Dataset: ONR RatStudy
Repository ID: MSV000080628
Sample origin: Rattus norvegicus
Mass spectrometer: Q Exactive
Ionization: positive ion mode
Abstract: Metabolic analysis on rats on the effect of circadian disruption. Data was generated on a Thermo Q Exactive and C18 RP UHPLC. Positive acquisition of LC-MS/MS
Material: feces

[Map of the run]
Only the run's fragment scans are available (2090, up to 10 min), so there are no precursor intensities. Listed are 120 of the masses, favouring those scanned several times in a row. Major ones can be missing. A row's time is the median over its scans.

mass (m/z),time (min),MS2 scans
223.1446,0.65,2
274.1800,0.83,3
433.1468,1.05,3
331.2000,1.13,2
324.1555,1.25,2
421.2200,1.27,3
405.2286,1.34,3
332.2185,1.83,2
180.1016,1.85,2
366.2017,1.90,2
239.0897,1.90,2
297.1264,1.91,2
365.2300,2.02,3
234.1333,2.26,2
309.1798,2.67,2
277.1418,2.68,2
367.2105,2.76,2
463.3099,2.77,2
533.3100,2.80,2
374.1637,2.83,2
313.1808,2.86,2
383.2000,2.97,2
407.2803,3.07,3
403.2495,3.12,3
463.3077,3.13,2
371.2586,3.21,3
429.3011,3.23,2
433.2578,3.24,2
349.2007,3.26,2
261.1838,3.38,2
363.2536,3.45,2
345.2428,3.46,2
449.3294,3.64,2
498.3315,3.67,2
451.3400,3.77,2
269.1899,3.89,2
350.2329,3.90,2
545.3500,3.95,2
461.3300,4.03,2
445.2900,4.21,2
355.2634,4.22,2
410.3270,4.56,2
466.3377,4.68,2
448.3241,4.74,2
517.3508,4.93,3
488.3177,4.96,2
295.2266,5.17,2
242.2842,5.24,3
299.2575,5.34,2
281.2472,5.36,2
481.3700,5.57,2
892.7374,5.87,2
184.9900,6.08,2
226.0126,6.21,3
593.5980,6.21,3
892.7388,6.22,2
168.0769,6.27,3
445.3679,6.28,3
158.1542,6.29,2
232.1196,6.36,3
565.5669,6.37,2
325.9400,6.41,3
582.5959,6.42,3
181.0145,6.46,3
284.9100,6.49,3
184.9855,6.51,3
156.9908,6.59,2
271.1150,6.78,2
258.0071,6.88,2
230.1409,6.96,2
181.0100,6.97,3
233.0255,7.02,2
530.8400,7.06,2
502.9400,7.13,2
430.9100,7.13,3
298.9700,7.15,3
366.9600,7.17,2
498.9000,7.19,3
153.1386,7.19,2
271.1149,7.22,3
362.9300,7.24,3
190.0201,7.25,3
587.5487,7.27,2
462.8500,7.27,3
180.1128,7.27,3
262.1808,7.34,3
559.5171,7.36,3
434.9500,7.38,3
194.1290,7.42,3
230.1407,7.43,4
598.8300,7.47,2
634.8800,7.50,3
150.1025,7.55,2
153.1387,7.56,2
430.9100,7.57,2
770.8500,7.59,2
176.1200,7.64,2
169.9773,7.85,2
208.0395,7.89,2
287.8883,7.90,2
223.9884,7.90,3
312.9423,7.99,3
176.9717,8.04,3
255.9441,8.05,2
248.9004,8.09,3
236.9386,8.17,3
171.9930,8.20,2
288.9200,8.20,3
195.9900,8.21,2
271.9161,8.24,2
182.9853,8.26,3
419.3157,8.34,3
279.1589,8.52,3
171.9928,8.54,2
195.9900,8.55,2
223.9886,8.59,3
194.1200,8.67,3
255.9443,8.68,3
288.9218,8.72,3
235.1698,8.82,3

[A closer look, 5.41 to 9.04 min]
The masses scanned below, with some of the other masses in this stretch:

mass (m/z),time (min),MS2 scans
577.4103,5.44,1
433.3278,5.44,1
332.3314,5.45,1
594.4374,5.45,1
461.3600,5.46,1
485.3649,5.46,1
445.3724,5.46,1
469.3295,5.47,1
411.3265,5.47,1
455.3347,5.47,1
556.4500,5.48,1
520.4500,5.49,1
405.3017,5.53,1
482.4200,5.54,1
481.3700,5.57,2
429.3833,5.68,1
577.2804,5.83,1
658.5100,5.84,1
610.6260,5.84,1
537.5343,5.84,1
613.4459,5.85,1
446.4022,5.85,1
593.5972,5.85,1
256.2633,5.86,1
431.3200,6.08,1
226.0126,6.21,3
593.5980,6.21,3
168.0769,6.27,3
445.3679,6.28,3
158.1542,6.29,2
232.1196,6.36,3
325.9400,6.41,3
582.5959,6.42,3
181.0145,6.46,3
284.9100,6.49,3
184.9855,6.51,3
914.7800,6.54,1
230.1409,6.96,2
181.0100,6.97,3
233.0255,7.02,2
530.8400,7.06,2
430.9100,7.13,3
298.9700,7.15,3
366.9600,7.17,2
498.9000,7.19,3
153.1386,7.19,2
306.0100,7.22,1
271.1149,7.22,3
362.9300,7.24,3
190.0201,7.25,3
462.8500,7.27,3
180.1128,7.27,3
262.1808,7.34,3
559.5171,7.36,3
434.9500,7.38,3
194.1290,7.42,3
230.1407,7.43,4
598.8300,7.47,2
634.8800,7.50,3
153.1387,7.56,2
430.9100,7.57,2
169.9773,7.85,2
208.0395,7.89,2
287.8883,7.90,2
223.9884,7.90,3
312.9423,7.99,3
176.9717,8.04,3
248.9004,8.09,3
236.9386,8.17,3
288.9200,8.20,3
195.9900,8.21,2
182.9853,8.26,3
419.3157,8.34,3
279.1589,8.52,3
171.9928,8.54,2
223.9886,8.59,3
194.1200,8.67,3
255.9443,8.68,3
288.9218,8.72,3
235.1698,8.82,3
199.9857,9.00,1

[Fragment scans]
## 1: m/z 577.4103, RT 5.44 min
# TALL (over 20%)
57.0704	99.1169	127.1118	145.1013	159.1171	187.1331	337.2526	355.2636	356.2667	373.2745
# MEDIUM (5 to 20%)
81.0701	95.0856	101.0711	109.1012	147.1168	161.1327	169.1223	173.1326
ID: Ion formula probably C34H57O7+. Estimated probability 0.56.
Peaks: 57.0704 C4H9+ | 81.0701 C6H9+ | 95.0856 C7H11+ | 99.1169 C7H15+ | 109.1012 C8H13+ | 127.1118 C8H15O+ | 145.1013 C11H13+ | 147.1168 C11H15+ | 159.1171 C12H15+ | 161.1327 C12H17+ | 169.1223 C10H17O2+ | 173.1326 C13H17+ | 187.1331 C10H19O3+ | 355.2636 C24H35O2+ | 373.2745 C24H37O3+

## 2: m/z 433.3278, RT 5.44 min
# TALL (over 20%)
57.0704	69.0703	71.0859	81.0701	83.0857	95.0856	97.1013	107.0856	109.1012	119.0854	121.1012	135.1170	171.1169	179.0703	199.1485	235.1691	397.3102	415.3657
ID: Ion formula probably C27H45O4+. This scan alone may not settle the call. Estimated probability 0.77.
Peaks: 57.0704 C4H9+ | 69.0703 C5H9+ | 71.0859 C5H11+ | 81.0701 C6H9+ | 83.0857 C6H11+ | 95.0856 C7H11+ | 97.1013 C7H13+ | 107.0856 C8H11+ | 109.1012 C8H13+ | 119.0854 C9H11+ | 135.1170 C10H15+ | 171.1169 C13H15+ | 179.0703 C10H11O3+ | 199.1485 C15H19+ | 235.1691 C15H23O2+ | 397.3102 C27H41O2+ loss of 2 H2O

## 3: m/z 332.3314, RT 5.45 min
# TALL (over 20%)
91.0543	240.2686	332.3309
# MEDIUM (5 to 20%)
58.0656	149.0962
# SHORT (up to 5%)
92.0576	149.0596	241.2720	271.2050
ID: Tentatively Benzyl-dimethyl-tetradecylammonium, CCCCCCCCCCCCCC[N+](C)(C)Cc1ccccc1 or a related isomer (C23H42N, [M]+). Estimated probability 0.66.
Peaks: 58.0656 C3H8N+ | 91.0543 C7H7+ | 240.2686 C16H34N+ loss of C7H8 | 332.3309 C23H42N+ precursor

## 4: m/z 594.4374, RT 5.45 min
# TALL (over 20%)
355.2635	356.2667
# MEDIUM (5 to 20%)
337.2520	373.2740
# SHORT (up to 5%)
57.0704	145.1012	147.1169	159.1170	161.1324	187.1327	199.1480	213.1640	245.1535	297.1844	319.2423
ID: Likely formula C34H56O7 ([M+NH4]+, ion C34H60NO7+). Some main peaks are unassigned, so the spectrum may be mixed.

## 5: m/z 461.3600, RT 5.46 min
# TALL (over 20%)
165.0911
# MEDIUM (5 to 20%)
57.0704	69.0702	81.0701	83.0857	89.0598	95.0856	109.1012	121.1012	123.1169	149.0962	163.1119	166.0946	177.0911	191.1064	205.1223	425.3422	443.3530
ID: Tentatively 13'-carboxy-alpha-tocopherol, Cc1c(C)c2c(c(C)c1O)CCC(C)(CCCC(C)CCCC(C)CCCC(C)C(=O)O)O2 or a related isomer (C29H48O4, [M+H]+). Estimated probability 0.54. Class: Prenol lipids.
Peaks: 57.0704 C4H9+ | 69.0702 C5H9+ | 81.0701 C6H9+ | 83.0857 C6H11+ | 95.0856 C7H11+ | 109.1012 C8H13+ | 123.1169 C9H15+ | 149.0962 C10H13O+ | 163.1119 C11H15O+ | 165.0911 C10H13O2+ | 177.0911 C11H13O2+ | 191.1064 C12H15O2+ | 205.1223 C13H17O2+ | 425.3422 C29H45O2+ loss of 2 H2O | 443.3530 C29H47O3+ loss of H2O

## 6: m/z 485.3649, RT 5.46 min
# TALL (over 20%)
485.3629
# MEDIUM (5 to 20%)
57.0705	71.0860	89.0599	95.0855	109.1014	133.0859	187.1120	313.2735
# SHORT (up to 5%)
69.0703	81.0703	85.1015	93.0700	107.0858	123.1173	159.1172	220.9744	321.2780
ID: Ion formula probably C31H49O4+. This scan alone may not settle the call. Estimated probability 0.72.
Peaks: 57.0705 C4H9+ | 69.0703 C5H9+ | 71.0860 C5H11+ | 81.0703 C6H9+ | 85.1015 C6H13+ | 93.0700 C7H9+ | 95.0855 C7H11+ | 107.0858 C8H11+ | 109.1014 C8H13+ | 123.1173 C9H15+ | 159.1172 C12H15+ | 187.1120 C13H15O+ | 313.2735 C19H37O3+ | 321.2780 C21H37O2+ | 485.3629 C31H49O4+ precursor

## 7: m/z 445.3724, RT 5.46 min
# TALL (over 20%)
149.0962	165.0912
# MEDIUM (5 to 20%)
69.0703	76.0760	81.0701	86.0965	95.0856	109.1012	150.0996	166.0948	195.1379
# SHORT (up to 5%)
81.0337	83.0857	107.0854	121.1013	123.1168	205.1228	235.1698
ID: Fragments with one fitting formula: 109.1012 C8H13+, 95.0856 C7H11+, 86.0965 C5H12N+, 81.0701 C6H9+, 76.0760 C3H10NO+, 69.0703 C5H9+. Tentative formulas, best first: C26H53O3S+ 0.12.

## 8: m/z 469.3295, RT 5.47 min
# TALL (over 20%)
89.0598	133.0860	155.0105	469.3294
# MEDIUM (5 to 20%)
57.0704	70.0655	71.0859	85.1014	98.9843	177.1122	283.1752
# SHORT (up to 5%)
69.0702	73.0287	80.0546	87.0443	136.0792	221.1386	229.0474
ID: Fragments with one fitting formula: 89.0598 C4H9O2+, 87.0443 C4H7O2+, 85.1014 C6H13+, 73.0287 C3H5O2+, 71.0859 C5H11+, 70.0655 C4H8N+, 69.0702 C5H9+, 57.0704 C4H9+. Commonly read as 89.0598 (polyethylene glycol unit), 70.0655 (proline immonium), though other structures fit.

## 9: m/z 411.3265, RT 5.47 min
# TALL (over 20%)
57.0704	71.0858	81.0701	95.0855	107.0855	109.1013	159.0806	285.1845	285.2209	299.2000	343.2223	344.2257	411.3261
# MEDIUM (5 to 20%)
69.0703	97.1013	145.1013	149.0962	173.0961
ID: Composition C28H43O2+; not identified further. This scan alone may not settle the call. Estimated probability 0.96.
Peaks: 57.0704 C4H9+ | 69.0703 C5H9+ | 71.0858 C5H11+ | 81.0701 C6H9+ | 95.0855 C7H11+ | 97.1013 C7H13+ | 107.0855 C8H11+ | 109.1013 C8H13+ | 145.1013 C11H13+ | 149.0962 C10H13O+ | 159.0806 C11H11O+ | 173.0961 C12H13O+ | 285.1845 C19H25O2+ | 285.2209 C20H29O+ | 299.2000 C20H27O2+ | 411.3261 C28H43O2+ precursor

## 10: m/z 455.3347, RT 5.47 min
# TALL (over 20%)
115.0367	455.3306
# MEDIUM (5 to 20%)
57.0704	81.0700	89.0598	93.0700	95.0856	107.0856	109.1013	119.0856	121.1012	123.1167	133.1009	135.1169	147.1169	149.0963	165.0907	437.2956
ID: Fragments with one fitting formula: 147.1169 C11H15+, 135.1169 C10H15+, 133.1009 C10H13+, 123.1167 C9H15+, 119.0856 C9H11+, 109.1013 C8H13+, 107.0856 C8H11+, 95.0856 C7H11+, 93.0700 C7H9+, 89.0598 C4H9O2+, 81.0700 C6H9+, 57.0704 C4H9+. Commonly read as 89.0598 (polyethylene glycol unit), though other structures fit. Tentative formulas, best first: C24H48NaO6+ 0.14.

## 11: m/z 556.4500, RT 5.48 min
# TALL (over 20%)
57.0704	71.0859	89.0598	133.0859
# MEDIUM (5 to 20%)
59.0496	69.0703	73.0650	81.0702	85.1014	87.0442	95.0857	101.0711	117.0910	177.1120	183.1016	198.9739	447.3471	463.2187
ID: Fragments with one fitting formula: 101.0711 C4H9N2O+, 95.0857 C7H11+, 89.0598 C4H9O2+, 87.0442 C4H7O2+, 85.1014 C6H13+, 81.0702 C6H9+, 71.0859 C5H11+, 69.0703 C5H9+, 59.0496 C3H7O+, 57.0704 C4H9+. Commonly read as 89.0598 (polyethylene glycol unit), though other structures fit.

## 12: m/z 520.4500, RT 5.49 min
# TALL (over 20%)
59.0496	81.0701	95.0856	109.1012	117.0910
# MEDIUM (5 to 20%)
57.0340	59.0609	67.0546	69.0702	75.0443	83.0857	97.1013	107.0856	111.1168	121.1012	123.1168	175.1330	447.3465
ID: Fragments with one fitting formula: 123.1168 C9H15+, 111.1168 C8H15+, 109.1012 C8H13+, 107.0856 C8H11+, 97.1013 C7H13+, 95.0856 C7H11+, 83.0857 C6H11+, 81.0701 C6H9+, 75.0443 C3H7O2+, 69.0702 C5H9+, 67.0546 C5H7+, 59.0609 C2H7N2+, 59.0496 C3H7O+, 57.0340 C3H5O+.

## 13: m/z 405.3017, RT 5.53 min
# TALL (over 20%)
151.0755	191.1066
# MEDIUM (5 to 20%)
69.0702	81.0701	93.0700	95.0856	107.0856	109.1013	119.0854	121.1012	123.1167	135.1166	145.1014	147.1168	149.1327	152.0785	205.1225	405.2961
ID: Ion formula probably C25H41O4+. This scan alone may not settle the call. Estimated probability 0.90.
Peaks: 69.0702 C5H9+ | 81.0701 C6H9+ | 93.0700 C7H9+ | 95.0856 C7H11+ | 107.0856 C8H11+ | 109.1013 C8H13+ | 119.0854 C9H11+ | 123.1167 C9H15+ | 135.1166 C10H15+ | 145.1014 C11H13+ | 147.1168 C11H15+ | 149.1327 C11H17+ | 151.0755 C9H11O2+ | 191.1066 C12H15O2+ | 205.1225 C13H17O2+ | 405.2961 C25H41O4+ precursor

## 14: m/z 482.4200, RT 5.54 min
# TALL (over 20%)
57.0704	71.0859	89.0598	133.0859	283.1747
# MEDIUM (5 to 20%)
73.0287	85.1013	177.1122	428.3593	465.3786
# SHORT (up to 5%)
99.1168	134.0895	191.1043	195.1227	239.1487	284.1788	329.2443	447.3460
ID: Fragments with one fitting formula: 89.0598 C4H9O2+, 85.1013 C6H13+, 73.0287 C3H5O2+, 71.0859 C5H11+, 57.0704 C4H9+. Commonly read as 89.0598 (polyethylene glycol unit), though other structures fit.

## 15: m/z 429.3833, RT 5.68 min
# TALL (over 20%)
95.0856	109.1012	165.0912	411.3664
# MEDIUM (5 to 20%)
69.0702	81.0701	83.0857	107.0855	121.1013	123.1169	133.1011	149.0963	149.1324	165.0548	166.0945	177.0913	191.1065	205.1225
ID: Fragments with one fitting formula: 149.1324 C11H17+, 133.1011 C10H13+, 123.1169 C9H15+, 109.1012 C8H13+, 107.0855 C8H11+, 95.0856 C7H11+, 83.0857 C6H11+, 81.0701 C6H9+, 69.0702 C5H9+.

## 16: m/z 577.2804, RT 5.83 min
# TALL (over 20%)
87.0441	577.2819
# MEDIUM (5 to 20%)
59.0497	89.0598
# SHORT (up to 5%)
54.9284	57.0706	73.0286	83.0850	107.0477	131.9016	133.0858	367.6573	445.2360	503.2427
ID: Ion formula probably C35H37N4O4+. Estimated probability 0.65.
Ranked candidates for C35H36N4O4 [M+H]+: C=CC1=C(C)C2=NC1=CC1=NC(=CC3=NC(=CC4=NC(=C2)C(C)=C4C)C(C)=C3CCC(=O)OC)C(CCC(=O)OC)=C1C (in silico), p=13% | other, p=87%
Peaks: 57.0706 C4H9+ | 59.0497 C3H7O+ | 73.0286 C3H5O2+ | 83.0850 C6H11+ | 87.0441 C4H7O2+ | 107.0477 C5H5N3+• | 503.2427 C32H31N4O2+ loss of C3H6O2 | 577.2819 C35H37N4O4+ precursor

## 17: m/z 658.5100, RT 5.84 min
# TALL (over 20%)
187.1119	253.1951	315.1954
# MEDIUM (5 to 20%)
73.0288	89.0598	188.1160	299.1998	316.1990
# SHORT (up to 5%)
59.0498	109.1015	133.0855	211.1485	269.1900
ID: Fragments with one fitting formula: 89.0598 C4H9O2+, 73.0288 C3H5O2+.

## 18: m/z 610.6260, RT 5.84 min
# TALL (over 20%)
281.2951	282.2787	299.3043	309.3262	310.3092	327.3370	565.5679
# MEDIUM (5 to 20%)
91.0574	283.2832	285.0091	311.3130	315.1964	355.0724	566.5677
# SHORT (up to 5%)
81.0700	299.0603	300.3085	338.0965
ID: Ion formula probably C38H80N3O2+. This ion alone may not settle the call. Estimated probability 0.65.
Peaks: 81.0700 C6H9+ | 281.2951 C18H37N2+ | 282.2787 C18H36NO+ | 299.3043 C18H39N2O+ | 309.3262 C20H41N2+ | 310.3092 C20H40NO+ | 327.3370 C20H43N2O+ | 565.5679 C36H73N2O2+ loss of C2H7N

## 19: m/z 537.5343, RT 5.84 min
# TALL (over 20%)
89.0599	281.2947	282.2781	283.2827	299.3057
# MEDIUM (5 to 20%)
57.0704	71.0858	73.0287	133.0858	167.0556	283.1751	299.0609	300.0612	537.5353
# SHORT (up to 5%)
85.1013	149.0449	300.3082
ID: Tentatively N-[2-(hexadecanoylamino)ethyl]hexadecanamide, CCCCCCCCCCCCCCCC(=O)NCCNC(=O)CCCCCCCCCCCCCCC or a related isomer (C34H68N2O2, [M+H]+). Estimated probability 0.67.
Peaks: 57.0704 C4H9+ | 71.0858 C5H11+ | 73.0287 C3H5O2+ | 281.2947 C18H37N2+ | 282.2781 C18H36NO+ | 299.3057 C18H39N2O+ | 537.5353 C34H69N2O2+ precursor

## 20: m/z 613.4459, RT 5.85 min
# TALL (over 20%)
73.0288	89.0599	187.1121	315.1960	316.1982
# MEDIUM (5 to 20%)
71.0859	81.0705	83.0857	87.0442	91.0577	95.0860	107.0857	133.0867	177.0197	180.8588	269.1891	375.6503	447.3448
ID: Likely formula C38H60O6 ([M+H]+, ion C38H61O6+). Estimated probability 0.86.
Peaks: 71.0859 C5H11+ | 73.0288 C3H5O2+ | 81.0705 C6H9+ | 83.0857 C6H11+ | 87.0442 C4H7O2+ | 95.0860 C7H11+ | 107.0857 C8H11+ | 187.1121 C13H15O+ | 269.1891 C19H25O+ | 315.1960 C20H27O3+ | 447.3448 C28H47O4+

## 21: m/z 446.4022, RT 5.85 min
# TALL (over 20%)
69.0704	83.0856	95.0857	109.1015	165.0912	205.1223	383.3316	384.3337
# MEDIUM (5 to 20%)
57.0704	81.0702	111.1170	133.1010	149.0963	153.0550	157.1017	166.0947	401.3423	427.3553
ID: Tentative formulas, best first: C29H52NO2+ 0.50. If right, neutral C29H51NO2, [M+H]+. Assuming C29H52NO2+: peaks explained: 401.3423 C27H45O2+, 383.3316 C27H43O+, 205.1223 C13H17O2+, 165.0912 C10H13O2+, 157.1017 C12H13+, 149.0963 C10H13O+, 133.1010 C10H13+, 111.1170 C8H15+, 109.1015 C8H13+, 95.0857 C7H11+, 83.0856 C6H11+, 81.0702 C6H9+, 69.0704 C5H9+, 57.0704 C4H9+.

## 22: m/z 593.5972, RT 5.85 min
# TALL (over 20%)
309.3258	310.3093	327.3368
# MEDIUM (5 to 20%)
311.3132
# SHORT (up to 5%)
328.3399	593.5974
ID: [M+H]+ of C38H76N2O2; probably CCCCCCCCCCCCCCCCCC(=O)NCCNC(=O)CCCCCCCCCCCCCCCCC or a near isomer. Estimated probability 0.75.
Peaks: 309.3258 C20H41N2+ | 310.3093 C20H40NO+ | 327.3368 C20H43N2O+ | 593.5974 C38H77N2O2+ precursor

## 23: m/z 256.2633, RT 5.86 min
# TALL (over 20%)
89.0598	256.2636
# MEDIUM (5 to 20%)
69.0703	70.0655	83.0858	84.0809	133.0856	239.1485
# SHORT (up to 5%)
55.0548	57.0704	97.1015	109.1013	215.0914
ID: Ion formula probably C16H34NO+.

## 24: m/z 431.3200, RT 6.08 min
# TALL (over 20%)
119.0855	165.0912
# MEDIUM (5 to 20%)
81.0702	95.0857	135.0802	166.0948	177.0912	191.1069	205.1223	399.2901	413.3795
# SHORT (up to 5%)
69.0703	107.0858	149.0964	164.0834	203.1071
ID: Fragments with one fitting formula: 119.0855 C9H11+, 95.0857 C7H11+, 81.0702 C6H9+.

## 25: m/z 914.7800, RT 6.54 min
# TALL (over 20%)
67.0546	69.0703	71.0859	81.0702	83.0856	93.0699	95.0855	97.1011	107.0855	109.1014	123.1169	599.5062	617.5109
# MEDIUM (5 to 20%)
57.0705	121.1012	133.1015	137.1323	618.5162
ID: Likely formula C57H100O7 ([M+NH4]+, ion C57H104NO7+). Estimated probability 0.90.
Peaks: 57.0705 C4H9+ | 67.0546 C5H7+ | 69.0703 C5H9+ | 71.0859 C5H11+ | 81.0702 C6H9+ | 83.0856 C6H11+ | 93.0699 C7H9+ | 95.0855 C7H11+ | 97.1011 C7H13+ | 107.0855 C8H11+ | 109.1014 C8H13+ | 123.1169 C9H15+ | 133.1015 C10H13+ | 137.1323 C10H17+ | 599.5062 C39H67O4+ | 617.5109 C39H69O5+

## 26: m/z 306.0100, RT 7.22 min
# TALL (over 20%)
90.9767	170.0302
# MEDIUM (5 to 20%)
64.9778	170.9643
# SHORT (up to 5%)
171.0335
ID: Tentative formulas, best first: C10H12ClF2KNO3+ 0.10.

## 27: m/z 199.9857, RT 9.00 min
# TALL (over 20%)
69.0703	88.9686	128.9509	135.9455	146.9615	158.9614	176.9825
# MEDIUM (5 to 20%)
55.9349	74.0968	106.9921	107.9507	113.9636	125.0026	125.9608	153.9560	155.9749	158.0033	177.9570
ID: Likely inorganic or metal-containing ion. Estimated probability 0.80.

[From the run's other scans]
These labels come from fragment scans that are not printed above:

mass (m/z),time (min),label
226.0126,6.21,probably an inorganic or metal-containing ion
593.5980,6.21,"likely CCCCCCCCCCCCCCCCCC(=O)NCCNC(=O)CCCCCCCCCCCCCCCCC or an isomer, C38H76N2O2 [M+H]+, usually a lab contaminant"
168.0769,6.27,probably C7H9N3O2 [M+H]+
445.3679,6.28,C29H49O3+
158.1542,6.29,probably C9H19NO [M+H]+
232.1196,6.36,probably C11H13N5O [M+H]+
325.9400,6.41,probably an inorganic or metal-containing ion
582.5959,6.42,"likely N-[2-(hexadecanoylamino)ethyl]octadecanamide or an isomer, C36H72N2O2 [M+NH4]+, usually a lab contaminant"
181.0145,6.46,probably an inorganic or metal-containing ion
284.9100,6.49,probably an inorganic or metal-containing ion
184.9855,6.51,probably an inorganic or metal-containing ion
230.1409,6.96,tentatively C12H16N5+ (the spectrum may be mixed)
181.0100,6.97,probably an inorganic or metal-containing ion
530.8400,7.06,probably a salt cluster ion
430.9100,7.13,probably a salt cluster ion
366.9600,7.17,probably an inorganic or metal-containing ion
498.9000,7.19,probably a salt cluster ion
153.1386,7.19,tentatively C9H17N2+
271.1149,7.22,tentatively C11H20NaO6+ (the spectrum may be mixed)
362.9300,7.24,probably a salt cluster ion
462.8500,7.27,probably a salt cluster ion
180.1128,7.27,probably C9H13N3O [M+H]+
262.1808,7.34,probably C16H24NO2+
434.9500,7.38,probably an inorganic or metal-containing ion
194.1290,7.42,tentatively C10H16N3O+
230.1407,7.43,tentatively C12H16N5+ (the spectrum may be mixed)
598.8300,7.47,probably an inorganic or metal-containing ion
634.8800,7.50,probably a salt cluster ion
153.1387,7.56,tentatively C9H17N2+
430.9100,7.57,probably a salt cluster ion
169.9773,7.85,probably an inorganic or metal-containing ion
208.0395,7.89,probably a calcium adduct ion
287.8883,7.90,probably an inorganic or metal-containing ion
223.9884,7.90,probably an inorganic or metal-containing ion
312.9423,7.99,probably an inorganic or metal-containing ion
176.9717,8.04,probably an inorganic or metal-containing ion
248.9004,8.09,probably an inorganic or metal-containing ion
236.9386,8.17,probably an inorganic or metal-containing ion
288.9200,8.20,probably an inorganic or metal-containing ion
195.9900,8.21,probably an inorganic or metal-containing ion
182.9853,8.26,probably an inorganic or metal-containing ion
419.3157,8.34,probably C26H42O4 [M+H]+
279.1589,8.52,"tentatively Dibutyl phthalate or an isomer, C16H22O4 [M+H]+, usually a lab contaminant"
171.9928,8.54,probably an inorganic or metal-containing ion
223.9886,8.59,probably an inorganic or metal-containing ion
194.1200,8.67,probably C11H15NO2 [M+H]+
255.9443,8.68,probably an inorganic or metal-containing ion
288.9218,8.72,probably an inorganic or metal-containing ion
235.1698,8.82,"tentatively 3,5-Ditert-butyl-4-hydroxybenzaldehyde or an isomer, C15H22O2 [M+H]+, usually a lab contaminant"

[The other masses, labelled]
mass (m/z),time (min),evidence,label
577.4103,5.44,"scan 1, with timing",probably [M+H]+ of the molecule that gives 594.4374 (C34H56O7)
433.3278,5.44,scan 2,tentatively C27H45O4+
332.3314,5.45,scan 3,"tentatively Benzyl-dimethyl-tetradecylammonium or an isomer, C23H42N [M]+, usually a lab contaminant"
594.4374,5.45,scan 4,probably C34H56O7 [M+NH4]+ (the spectrum may be mixed)
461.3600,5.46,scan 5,"tentatively 13'-carboxy-alpha-tocopherol or an isomer, C29H48O4 [M+H]+"
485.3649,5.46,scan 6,tentatively C31H49O4+
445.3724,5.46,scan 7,unlabelled
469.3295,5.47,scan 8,unlabelled
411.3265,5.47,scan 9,probably C28H43O2+
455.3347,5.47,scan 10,unlabelled
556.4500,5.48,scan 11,unlabelled
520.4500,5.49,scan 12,unlabelled
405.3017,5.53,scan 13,tentatively C25H41O4+
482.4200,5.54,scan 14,unlabelled
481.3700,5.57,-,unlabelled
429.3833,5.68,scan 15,unlabelled
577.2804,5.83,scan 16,tentatively C35H37N4O4+
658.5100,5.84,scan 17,unlabelled
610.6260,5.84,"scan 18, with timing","probably [M+NH4]+ of the molecule that gives 593.5972 (C38H76N2O2), usually a lab contaminant"
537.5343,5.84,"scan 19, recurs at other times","tentatively N-[2-(hexadecanoylamino)ethyl]hexadecanamide or an isomer, C34H68N2O2 [M+H]+, usually a lab contaminant (perhaps background, or a peak's tail)"
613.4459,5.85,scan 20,probably C38H60O6 [M+H]+
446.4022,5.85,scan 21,unlabelled
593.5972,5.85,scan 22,"likely CCCCCCCCCCCCCCCCCC(=O)NCCNC(=O)CCCCCCCCCCCCCCCCC or an isomer, C38H76N2O2 [M+H]+, usually a lab contaminant"
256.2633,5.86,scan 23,tentatively C16H34NO+
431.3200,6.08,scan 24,unlabelled
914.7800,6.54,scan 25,probably C57H100O7 [M+NH4]+
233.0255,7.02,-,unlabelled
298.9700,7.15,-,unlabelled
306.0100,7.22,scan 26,unlabelled
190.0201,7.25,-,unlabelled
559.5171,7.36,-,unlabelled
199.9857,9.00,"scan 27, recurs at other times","probably an inorganic or metal-containing ion (perhaps background, or a peak's tail)"

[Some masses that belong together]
- At 5.45 min, 2 masses probably come from one molecule, C34H56O7: 594.4374 [M+NH4]+ and 577.4103 [M+H]+.
- At 5.85 min, 2 masses probably come from one molecule, likely CCCCCCCCCCCCCCCCCC(=O)NCCNC(=O)CCCCCCCCCCCCCCCCC or an isomer (C38H76N2O2), usually a lab contaminant: 593.5972 [M+H]+ and 610.6260 [M+NH4]+.